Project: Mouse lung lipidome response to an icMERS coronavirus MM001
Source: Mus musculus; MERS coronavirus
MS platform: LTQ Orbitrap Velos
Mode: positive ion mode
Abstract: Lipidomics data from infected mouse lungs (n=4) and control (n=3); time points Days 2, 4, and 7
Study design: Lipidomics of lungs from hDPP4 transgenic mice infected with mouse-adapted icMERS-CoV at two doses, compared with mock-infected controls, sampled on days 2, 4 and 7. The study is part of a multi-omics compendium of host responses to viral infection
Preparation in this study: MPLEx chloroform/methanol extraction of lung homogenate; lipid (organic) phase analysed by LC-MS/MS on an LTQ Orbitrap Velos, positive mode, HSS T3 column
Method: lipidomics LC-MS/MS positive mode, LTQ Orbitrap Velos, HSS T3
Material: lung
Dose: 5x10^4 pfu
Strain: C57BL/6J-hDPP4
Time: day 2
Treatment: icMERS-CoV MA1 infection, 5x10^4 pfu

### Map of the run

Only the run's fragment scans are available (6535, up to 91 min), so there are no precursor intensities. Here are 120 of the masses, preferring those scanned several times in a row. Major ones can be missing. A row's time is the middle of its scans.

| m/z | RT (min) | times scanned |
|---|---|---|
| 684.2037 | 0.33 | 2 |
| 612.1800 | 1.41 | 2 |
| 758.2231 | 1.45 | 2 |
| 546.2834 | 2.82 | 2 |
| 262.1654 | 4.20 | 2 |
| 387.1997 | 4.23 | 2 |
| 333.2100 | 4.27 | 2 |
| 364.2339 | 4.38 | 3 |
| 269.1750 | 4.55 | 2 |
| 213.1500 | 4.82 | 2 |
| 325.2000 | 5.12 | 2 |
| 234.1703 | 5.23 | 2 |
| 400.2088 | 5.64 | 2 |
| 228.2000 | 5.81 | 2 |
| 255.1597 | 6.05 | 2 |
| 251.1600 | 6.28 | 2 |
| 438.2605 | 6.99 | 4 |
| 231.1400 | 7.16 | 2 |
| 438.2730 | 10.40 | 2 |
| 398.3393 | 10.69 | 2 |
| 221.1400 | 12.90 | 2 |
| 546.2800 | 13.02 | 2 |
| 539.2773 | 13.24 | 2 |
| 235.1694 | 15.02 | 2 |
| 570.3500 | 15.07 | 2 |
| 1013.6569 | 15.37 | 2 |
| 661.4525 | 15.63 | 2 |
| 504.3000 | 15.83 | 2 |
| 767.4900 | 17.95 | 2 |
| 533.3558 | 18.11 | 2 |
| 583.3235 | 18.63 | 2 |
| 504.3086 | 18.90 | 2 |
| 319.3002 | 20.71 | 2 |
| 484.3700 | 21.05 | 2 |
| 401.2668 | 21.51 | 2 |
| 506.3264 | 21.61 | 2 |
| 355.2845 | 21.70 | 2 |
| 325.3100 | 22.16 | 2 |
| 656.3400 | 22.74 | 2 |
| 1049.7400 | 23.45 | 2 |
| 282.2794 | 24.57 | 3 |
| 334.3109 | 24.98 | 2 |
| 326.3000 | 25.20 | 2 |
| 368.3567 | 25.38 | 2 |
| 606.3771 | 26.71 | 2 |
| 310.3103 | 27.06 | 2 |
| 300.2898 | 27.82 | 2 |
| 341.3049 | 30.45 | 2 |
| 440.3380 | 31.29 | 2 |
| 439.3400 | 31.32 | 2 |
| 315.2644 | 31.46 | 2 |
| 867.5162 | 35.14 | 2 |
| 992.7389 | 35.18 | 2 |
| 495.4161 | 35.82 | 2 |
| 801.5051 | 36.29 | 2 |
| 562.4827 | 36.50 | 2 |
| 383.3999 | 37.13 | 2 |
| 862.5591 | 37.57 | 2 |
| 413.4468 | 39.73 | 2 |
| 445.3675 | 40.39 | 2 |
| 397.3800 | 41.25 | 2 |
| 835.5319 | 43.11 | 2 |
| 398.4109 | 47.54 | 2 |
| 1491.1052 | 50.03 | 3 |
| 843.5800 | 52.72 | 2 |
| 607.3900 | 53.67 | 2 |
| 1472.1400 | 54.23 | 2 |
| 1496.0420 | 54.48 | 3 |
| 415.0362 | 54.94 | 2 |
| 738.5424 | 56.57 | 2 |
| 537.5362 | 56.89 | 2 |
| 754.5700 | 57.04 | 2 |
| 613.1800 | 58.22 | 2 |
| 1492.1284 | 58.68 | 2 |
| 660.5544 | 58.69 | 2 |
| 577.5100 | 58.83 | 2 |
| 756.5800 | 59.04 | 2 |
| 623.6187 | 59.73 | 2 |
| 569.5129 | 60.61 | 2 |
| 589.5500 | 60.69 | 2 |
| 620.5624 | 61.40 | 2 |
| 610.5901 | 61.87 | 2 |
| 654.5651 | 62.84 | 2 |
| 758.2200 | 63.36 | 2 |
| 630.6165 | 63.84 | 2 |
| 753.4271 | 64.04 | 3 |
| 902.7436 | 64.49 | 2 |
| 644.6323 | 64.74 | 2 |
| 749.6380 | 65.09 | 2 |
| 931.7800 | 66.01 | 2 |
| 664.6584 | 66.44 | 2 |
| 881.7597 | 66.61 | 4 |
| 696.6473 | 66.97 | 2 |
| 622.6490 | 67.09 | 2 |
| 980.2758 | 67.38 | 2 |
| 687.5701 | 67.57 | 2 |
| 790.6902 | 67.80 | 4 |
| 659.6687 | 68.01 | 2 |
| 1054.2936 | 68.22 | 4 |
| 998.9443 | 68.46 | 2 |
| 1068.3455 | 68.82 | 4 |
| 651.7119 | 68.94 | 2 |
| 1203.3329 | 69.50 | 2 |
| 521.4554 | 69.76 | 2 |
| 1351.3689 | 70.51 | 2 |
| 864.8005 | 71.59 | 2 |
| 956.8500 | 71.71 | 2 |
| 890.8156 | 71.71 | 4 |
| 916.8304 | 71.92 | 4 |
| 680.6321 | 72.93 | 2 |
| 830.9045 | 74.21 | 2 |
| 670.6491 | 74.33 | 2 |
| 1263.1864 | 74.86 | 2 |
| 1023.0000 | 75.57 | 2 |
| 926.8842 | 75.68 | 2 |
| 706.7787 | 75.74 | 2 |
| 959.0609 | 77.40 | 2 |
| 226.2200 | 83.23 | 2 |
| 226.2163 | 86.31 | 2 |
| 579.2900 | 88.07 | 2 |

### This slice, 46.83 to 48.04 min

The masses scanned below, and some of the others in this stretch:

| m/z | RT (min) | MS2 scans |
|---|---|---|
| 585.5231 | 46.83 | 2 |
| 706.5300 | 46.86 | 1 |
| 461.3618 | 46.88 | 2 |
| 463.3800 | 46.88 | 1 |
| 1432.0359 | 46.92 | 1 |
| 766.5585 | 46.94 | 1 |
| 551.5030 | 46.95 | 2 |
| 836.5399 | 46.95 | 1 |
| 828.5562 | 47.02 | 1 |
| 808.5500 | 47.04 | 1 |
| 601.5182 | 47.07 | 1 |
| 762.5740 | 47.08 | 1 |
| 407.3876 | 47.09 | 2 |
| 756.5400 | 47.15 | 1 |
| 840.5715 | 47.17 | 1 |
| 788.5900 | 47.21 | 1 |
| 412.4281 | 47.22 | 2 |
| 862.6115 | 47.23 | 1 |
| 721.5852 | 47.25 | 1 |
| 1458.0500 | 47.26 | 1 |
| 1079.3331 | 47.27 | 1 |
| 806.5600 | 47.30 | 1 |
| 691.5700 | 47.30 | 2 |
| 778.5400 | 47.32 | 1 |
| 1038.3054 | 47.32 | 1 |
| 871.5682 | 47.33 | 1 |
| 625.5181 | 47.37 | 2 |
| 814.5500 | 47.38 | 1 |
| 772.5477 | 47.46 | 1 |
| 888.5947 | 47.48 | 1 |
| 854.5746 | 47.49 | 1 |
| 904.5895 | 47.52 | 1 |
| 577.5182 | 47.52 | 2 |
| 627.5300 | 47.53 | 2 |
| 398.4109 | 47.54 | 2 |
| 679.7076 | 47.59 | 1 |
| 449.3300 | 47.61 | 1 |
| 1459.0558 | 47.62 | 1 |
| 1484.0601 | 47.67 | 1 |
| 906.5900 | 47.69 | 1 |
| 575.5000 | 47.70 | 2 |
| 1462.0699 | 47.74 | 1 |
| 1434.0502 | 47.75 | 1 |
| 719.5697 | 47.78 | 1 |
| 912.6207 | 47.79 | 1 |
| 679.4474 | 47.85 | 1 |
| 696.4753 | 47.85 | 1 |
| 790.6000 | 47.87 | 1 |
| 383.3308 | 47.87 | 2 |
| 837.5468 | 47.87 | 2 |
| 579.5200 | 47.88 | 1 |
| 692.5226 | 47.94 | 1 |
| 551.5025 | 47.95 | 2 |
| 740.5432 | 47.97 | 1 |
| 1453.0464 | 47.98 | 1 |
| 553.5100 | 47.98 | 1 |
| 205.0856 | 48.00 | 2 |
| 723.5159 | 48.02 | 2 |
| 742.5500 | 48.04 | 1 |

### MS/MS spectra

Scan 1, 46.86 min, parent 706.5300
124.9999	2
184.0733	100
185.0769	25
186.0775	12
Ion C38H77NO8P+, likely [M+H]+ of C38H76NO8P; structure open. Estimated probability 0.96.
Peak assignments: 184.0733 C5H15NO4P+

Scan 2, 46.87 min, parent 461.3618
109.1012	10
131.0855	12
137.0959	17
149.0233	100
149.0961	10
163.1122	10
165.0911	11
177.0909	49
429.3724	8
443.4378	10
Best ion formula, uncertain: C29H49O4+. Estimated probability 0.55.
Peak assignments: 177.0909 C11H13O2+ | 165.0911 C10H13O2+ | 163.1122 C11H15O+ | 149.0961 C10H13O+ | 149.0233 C8H5O3+ | 137.0959 C9H13O+ | 131.0855 C10H11+ | 109.1012 C8H13+

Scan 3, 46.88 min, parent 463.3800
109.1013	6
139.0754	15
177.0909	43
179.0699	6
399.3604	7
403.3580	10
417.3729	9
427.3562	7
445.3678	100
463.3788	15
Ion C29H51O4+, likely [M+H]+ of C29H50O4; structure open. Estimated probability 0.86.
Chance of each structure for C29H50O4 [M+H]+: CC1=C(C)C(=O)C2(CCC(C)(O)CCCC(C)CCCC(C)CCCC(C)C)OC2(C)C1=O 0.12 | Alpha-Tocospiro A, CC(=O)C1(O)C(C)=C(C)C(=O)C12CCC(C)(CCCC(C)CCCC(C)CCCC(C)C)O2 0.11 | CC1=C(CCC(C)(O)CCCC(C)CCCC(C)CCCC(C)C)C(=O)C2(C)OC2(C)C1=O 0.11 | CC(=O)C12OC(C)(CCCC(C)CCCC(C)CCCC(C)C)CCC1(O)C(=O)C(C)=C2C 0.05 | CC1=C2CCC(C)(CCCC(C)CCCC(C)CCCC(C)C)OC23OC3(C)C(C)(O)C1=O 0.03 | none of these 0.58
Peak assignments: 463.3788 C29H51O4+ precursor | 445.3678 C29H49O3+ | 427.3562 C29H47O2+ | 417.3729 C28H49O2+ | 403.3580 C27H47O2+ | 399.3604 C28H47O+ | 179.0699 C10H11O3+ | 177.0909 C11H13O2+ | 139.0754 C8H11O2+ | 109.1013 C8H13+

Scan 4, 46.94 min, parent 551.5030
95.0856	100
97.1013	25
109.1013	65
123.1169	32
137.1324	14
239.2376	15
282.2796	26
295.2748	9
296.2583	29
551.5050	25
Composition C35H67O4+; not identified further. Estimated probability 1.00. Likely class: Glycerolipids.
Peak assignments: 551.5050 C35H67O4+ precursor | 239.2376 C16H31O+ | 137.1324 C10H17+ | 123.1169 C9H15+ | 109.1013 C8H13+ | 97.1013 C7H13+ | 95.0856 C7H11+

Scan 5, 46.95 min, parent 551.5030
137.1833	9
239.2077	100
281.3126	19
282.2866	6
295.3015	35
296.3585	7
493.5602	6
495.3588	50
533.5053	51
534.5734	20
Composition C35H67O4+; not identified further. A better scan would help confirm this.

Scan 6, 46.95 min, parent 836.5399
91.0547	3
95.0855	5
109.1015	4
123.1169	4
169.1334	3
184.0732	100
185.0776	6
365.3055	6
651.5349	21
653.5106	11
Ion C46H79NO10P+, likely [M+H]+ of C46H78NO10P; structure open. Estimated probability 0.95. Likely class: Glycerophospholipids.
Peak assignments: 365.3055 C23H41O3+ | 184.0732 C5H15NO4P+ | 95.0855 C7H11+

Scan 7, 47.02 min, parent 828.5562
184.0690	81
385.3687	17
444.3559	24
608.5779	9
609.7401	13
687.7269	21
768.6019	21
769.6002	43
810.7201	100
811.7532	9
Best ion formula, uncertain: C48H79NO8P+. Some main peaks are unassigned, so the spectrum may be mixed.

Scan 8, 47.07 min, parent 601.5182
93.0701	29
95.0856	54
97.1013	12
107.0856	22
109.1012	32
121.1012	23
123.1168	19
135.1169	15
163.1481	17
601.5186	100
Ion C39H69O4+, likely [M+H-H2O]+ of C39H70O5; structure open. Estimated probability 0.96. Likely class: Glycerolipids.
Peak assignments: 601.5186 C39H69O4+ precursor | 163.1481 C12H19+ | 135.1169 C10H15+ | 123.1168 C9H15+ | 121.1012 C9H13+ | 109.1012 C8H13+ | 107.0856 C8H11+ | 97.1013 C7H13+ | 95.0856 C7H11+ | 93.0701 C7H9+

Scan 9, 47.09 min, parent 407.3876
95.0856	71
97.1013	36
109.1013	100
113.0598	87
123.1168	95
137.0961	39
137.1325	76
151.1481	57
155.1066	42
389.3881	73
Ion C27H51O2+, likely [M+H]+ of C27H50O2; structure open. Estimated probability 0.91.
Chance of each structure for C27H50O2 [M+H]+: CCCCCCCCCCCCCCCCCCCCCCC1=CC(C)OC1=O (in silico) 0.07 | none of these 0.93
Peak assignments: 155.1066 C9H15O2+ | 151.1481 C11H19+ | 137.1325 C10H17+ | 137.0961 C9H13O+ | 123.1168 C9H15+ | 113.0598 C6H9O2+ | 109.1013 C8H13+ | 97.1013 C7H13+ | 95.0856 C7H11+

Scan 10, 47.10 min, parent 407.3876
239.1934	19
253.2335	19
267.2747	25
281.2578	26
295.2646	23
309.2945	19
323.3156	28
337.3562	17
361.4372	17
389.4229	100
Composition C27H51O2+; not identified further. A better scan would help confirm this. Some main peaks are unassigned, so the spectrum may be mixed.

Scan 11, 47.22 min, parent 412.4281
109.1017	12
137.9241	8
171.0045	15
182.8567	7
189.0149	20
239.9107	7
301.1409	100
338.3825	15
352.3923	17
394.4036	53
Low-mass fragments fit 109.1017 C8H13+. No formula scored well. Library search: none.

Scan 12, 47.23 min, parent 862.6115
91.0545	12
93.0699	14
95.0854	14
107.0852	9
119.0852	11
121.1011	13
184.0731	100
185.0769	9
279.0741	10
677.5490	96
Low-mass fragments fit 121.1011 C9H13+, 95.0854 C7H11+, 93.0699 C7H9+, 91.0545 C7H7+. No formula scored well. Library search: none.

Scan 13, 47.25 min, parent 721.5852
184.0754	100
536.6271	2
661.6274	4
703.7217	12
Best ion formula, uncertain: C39H82N2O7P+. Estimated probability 0.80.
Peak assignments: 184.0754 C12H10NO+

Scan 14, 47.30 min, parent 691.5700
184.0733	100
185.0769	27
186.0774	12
SM 33:0;O2, C38H79N2O6P, [M+H]+; sphingomyelin by its class-specific fragments. Only the total of carbons and double bonds is known.
Peak assignments: 184.0733 C5H15NO4P+

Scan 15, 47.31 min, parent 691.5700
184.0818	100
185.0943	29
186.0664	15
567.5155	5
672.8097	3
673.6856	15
Candidate ion formulas, none certain: C38H80N2O6P+, score 0.10. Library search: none.

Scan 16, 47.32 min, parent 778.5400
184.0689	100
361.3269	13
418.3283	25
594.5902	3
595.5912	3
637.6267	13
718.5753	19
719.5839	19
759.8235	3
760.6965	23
Best ion formula, uncertain: C44H77NO8P+.

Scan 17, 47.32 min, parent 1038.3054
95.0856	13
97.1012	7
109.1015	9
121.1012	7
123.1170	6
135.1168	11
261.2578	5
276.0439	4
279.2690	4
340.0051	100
Low-mass fragments fit 135.1168 C10H15+, 123.1170 C9H15+, 121.1012 C9H13+, 109.1015 C8H13+, 97.1012 C7H13+, 95.0856 C7H11+. No formula scored well. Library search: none.

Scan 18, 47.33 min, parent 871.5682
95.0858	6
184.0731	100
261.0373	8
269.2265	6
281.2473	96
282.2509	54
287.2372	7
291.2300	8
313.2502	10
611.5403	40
Low-mass fragments fit 95.0858 C7H11+. No formula scored well. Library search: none.

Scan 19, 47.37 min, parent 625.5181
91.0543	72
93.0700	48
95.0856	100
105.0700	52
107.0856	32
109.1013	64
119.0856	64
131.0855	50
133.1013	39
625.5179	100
Ion C41H69O4+, likely [M+H-H2O]+ of C41H70O5; structure open. Estimated probability 0.97.
Peak assignments: 625.5179 C41H69O4+ precursor | 133.1013 C10H13+ | 131.0855 C10H11+ | 119.0856 C9H11+ | 109.1013 C8H13+ | 107.0856 C8H11+ | 105.0700 C8H9+ | 95.0856 C7H11+ | 93.0700 C7H9+ | 91.0543 C7H7+

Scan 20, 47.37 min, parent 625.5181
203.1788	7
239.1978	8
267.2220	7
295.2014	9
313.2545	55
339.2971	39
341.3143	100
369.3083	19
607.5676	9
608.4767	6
Composition C41H69O4+; not identified further. A better scan would help confirm this. Some main peaks are unassigned, so the spectrum may be mixed.

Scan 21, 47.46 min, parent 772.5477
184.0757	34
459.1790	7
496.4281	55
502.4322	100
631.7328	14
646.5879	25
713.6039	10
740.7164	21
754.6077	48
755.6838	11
Tentatively the lipid PC 34:3;O (C42H78NO9P, [M+H]+). Estimated probability 0.63.
Peak assignments: 184.0757 C12H10NO+

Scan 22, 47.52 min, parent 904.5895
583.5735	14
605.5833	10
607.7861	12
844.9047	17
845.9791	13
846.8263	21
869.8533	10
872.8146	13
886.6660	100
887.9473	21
Best ion formula, uncertain: C47H87NO13P+. Some main peaks are unassigned, so the spectrum may be mixed.

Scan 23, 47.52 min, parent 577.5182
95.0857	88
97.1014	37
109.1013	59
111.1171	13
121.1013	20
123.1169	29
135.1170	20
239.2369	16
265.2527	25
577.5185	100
Composition C37H69O4+; not identified further. Estimated probability 1.00. Likely class: Glycerolipids.
Peak assignments: 577.5185 C37H69O4+ precursor | 265.2527 C18H33O+ | 239.2369 C16H31O+ | 135.1170 C10H15+ | 123.1169 C9H15+ | 121.1013 C9H13+ | 111.1171 C8H15+ | 109.1013 C8H13+ | 97.1014 C7H13+ | 95.0857 C7H11+

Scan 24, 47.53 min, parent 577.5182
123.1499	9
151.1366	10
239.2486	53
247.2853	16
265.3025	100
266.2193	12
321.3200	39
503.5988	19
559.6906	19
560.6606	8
Composition C37H69O4+; not identified further. A better scan would help confirm this.

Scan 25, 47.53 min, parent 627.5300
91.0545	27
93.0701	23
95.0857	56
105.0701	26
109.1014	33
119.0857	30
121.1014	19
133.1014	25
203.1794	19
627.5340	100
Ion C41H71O4+, likely [M+H-H2O]+ of C41H72O5; structure open. Estimated probability 0.96.
Peak assignments: 627.5340 C41H71O4+ precursor | 203.1794 C15H23+ | 133.1014 C10H13+ | 121.1014 C9H13+ | 119.0857 C9H11+ | 109.1014 C8H13+ | 105.0701 C8H9+ | 95.0857 C7H11+ | 93.0701 C7H9+ | 91.0545 C7H7+

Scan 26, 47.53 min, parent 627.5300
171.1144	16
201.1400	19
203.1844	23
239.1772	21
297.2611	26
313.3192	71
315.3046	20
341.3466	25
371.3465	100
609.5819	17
Composition C41H71O4+; not identified further. A better scan would help confirm this.

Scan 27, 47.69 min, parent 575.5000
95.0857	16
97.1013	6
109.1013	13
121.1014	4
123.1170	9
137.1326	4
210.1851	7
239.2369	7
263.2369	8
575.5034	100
Ion C37H67O4+, likely [M+H-H2O]+ of C37H68O5; structure open. Estimated probability 0.93. Likely class: Glycerolipids.
Peak assignments: 575.5034 C37H67O4+ precursor | 263.2369 C18H31O+ | 239.2369 C16H31O+ | 137.1326 C10H17+ | 123.1170 C9H15+ | 121.1014 C9H13+ | 109.1013 C8H13+ | 97.1013 C7H13+ | 95.0857 C7H11+

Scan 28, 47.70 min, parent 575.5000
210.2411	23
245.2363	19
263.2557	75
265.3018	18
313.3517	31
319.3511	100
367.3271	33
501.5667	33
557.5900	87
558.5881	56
Composition C37H67O4+; not identified further. A better scan would help confirm this.

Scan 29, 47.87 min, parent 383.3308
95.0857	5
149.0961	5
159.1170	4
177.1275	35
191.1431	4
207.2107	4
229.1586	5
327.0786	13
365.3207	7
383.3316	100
Tentatively CC(C)CCCC(C)C1CCC2C3=CC=C4CC(=O)CCC4(C)C3CCC21C (C27H42O, [M+H]+). Estimated probability 0.68.
Chance of each structure for C27H42O [M+H]+: CC(C)CCCC(C)C1CCC2C3=CC=C4CC(=O)CCC4(C)C3CCC21C 0.68 | none of these 0.32
Peak assignments: 383.3316 C27H43O+ precursor | 365.3207 C27H41+ | 229.1586 C16H21O+ | 207.2107 C15H27+ | 191.1431 C13H19O+ | 177.1275 C12H17O+ | 159.1170 C12H15+ | 149.0961 C10H13O+ | 95.0857 C7H11+

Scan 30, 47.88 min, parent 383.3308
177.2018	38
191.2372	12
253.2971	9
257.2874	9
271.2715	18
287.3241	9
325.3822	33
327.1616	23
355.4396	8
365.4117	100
Composition C27H43O+; not identified further. A better scan would help confirm this. Some main peaks are unassigned, so the spectrum may be mixed.

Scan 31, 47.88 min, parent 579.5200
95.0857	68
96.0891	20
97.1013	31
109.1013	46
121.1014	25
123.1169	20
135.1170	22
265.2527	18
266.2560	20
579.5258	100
Low-mass fragments fit 135.1170 C10H15+, 123.1169 C9H15+, 121.1014 C9H13+, 109.1013 C8H13+, 97.1013 C7H13+, 95.0857 C7H11+. No formula scored well. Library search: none.

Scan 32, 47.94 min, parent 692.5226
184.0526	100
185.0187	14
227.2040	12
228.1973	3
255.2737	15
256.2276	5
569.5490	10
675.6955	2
Best ion formula, uncertain: C37H75NO8P+. Estimated probability 0.82. Likely class: Glycerophospholipids.
Peak assignments: 569.5490 C36H73O4+ | 256.2276 C15H30NO2+

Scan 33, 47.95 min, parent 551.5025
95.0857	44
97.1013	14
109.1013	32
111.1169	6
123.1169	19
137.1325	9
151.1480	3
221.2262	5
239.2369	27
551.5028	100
Composition C35H67O4+; not identified further. Estimated probability 1.00. Likely class: Glycerolipids.
Peak assignments: 551.5028 C35H67O4+ precursor | 239.2369 C16H31O+ | 221.2262 C16H29+ | 151.1480 C11H19+ | 137.1325 C10H17+ | 123.1169 C9H15+ | 111.1169 C8H15+ | 109.1013 C8H13+ | 97.1013 C7H13+ | 95.0857 C7H11+

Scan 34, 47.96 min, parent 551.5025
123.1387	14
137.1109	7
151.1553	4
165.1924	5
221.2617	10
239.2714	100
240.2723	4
Composition C35H67O4+; not identified further. A better scan would help confirm this.

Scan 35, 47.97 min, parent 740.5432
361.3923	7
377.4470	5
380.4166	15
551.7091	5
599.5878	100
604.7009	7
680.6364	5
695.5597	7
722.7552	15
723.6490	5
Best ion formula, uncertain: C38H79NO10P+. Estimated probability 0.66.

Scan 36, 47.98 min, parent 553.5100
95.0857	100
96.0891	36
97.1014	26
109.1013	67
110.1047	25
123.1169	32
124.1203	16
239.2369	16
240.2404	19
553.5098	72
Best ion formula, uncertain: C35H67O4+.

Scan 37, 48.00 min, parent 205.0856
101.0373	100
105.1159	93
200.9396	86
Best ion formula, uncertain: C12H13O3+.

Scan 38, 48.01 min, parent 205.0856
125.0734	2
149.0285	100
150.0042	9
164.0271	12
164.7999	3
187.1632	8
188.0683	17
Best ion formula, uncertain: C12H13O3+. Some main peaks are unassigned, so the spectrum may be mixed.

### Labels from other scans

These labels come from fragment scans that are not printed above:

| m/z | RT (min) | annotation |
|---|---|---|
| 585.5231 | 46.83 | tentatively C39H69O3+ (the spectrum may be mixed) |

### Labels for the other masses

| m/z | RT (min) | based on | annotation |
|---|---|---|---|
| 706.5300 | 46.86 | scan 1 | probably C38H76NO8P [M+H]+ |
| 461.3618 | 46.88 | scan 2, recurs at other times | tentatively C29H49O4+ (perhaps background, or a peak's tail) |
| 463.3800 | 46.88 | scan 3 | probably C29H50O4 [M+H]+ |
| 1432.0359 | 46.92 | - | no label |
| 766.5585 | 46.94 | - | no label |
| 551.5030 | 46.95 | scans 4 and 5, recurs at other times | C35H67O4+ (perhaps background, or a peak's tail) |
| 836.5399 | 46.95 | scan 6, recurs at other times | probably C46H78NO10P [M+H]+ (perhaps background, or a peak's tail) |
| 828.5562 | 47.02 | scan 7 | tentatively C48H79NO8P+ (the spectrum may be mixed) |
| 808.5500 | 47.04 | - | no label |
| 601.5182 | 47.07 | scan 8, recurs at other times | probably C39H70O5 [M+H-H2O]+ (perhaps background, or a peak's tail) |
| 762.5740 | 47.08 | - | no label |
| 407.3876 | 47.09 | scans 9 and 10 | probably C27H50O2 [M+H]+ |
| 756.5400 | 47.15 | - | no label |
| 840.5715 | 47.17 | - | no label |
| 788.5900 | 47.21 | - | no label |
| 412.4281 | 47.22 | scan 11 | no label |
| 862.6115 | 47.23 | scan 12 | no label |
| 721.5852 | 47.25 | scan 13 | tentatively C39H82N2O7P+ |
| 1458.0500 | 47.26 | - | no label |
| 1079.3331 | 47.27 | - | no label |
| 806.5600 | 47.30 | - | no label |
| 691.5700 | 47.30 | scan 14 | SM 33:0;O2, C38H79N2O6P [M+H]+ |
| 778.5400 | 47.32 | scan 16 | tentatively C44H77NO8P+ |
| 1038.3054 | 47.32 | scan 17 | no label |
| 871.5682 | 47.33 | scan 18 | no label |
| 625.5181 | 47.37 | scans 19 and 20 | probably C41H70O5 [M+H-H2O]+ |
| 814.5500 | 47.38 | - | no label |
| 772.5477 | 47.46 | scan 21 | tentatively PC 34:3;O, C42H78NO9P [M+H]+ |
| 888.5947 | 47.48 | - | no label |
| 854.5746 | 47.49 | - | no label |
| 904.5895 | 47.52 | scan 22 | tentatively C47H87NO13P+ (the spectrum may be mixed) |
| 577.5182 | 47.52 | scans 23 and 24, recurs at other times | C37H69O4+ (perhaps background, or a peak's tail) |
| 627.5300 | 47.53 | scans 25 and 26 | probably C41H72O5 [M+H-H2O]+ |
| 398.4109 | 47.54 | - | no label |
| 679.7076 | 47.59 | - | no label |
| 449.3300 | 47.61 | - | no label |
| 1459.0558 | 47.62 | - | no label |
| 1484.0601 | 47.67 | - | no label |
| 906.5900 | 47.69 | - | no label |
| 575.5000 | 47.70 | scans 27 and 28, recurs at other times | probably C37H68O5 [M+H-H2O]+ (perhaps background, or a peak's tail) |
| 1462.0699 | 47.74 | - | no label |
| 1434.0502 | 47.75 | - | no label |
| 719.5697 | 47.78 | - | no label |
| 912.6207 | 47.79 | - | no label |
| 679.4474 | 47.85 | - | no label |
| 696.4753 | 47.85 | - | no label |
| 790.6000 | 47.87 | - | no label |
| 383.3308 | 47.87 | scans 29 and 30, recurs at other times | tentatively CC(C)CCCC(C)C1CCC2C3=CC=C4CC(=O)CCC4(C)C3CCC21C, C27H42O [M+H]+ (perhaps background, or a peak's tail) |
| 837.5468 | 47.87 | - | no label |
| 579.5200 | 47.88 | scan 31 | no label |
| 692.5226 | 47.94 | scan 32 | tentatively C37H75NO8P+ |
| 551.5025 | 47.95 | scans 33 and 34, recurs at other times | C35H67O4+ (perhaps background, or a peak's tail) |
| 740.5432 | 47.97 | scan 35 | tentatively C38H79NO10P+ |
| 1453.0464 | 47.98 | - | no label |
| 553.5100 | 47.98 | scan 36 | perhaps an isotope peak of C35H67O4+ |
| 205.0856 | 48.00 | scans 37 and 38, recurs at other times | tentatively C12H13O3+ (perhaps background, or a peak's tail) |
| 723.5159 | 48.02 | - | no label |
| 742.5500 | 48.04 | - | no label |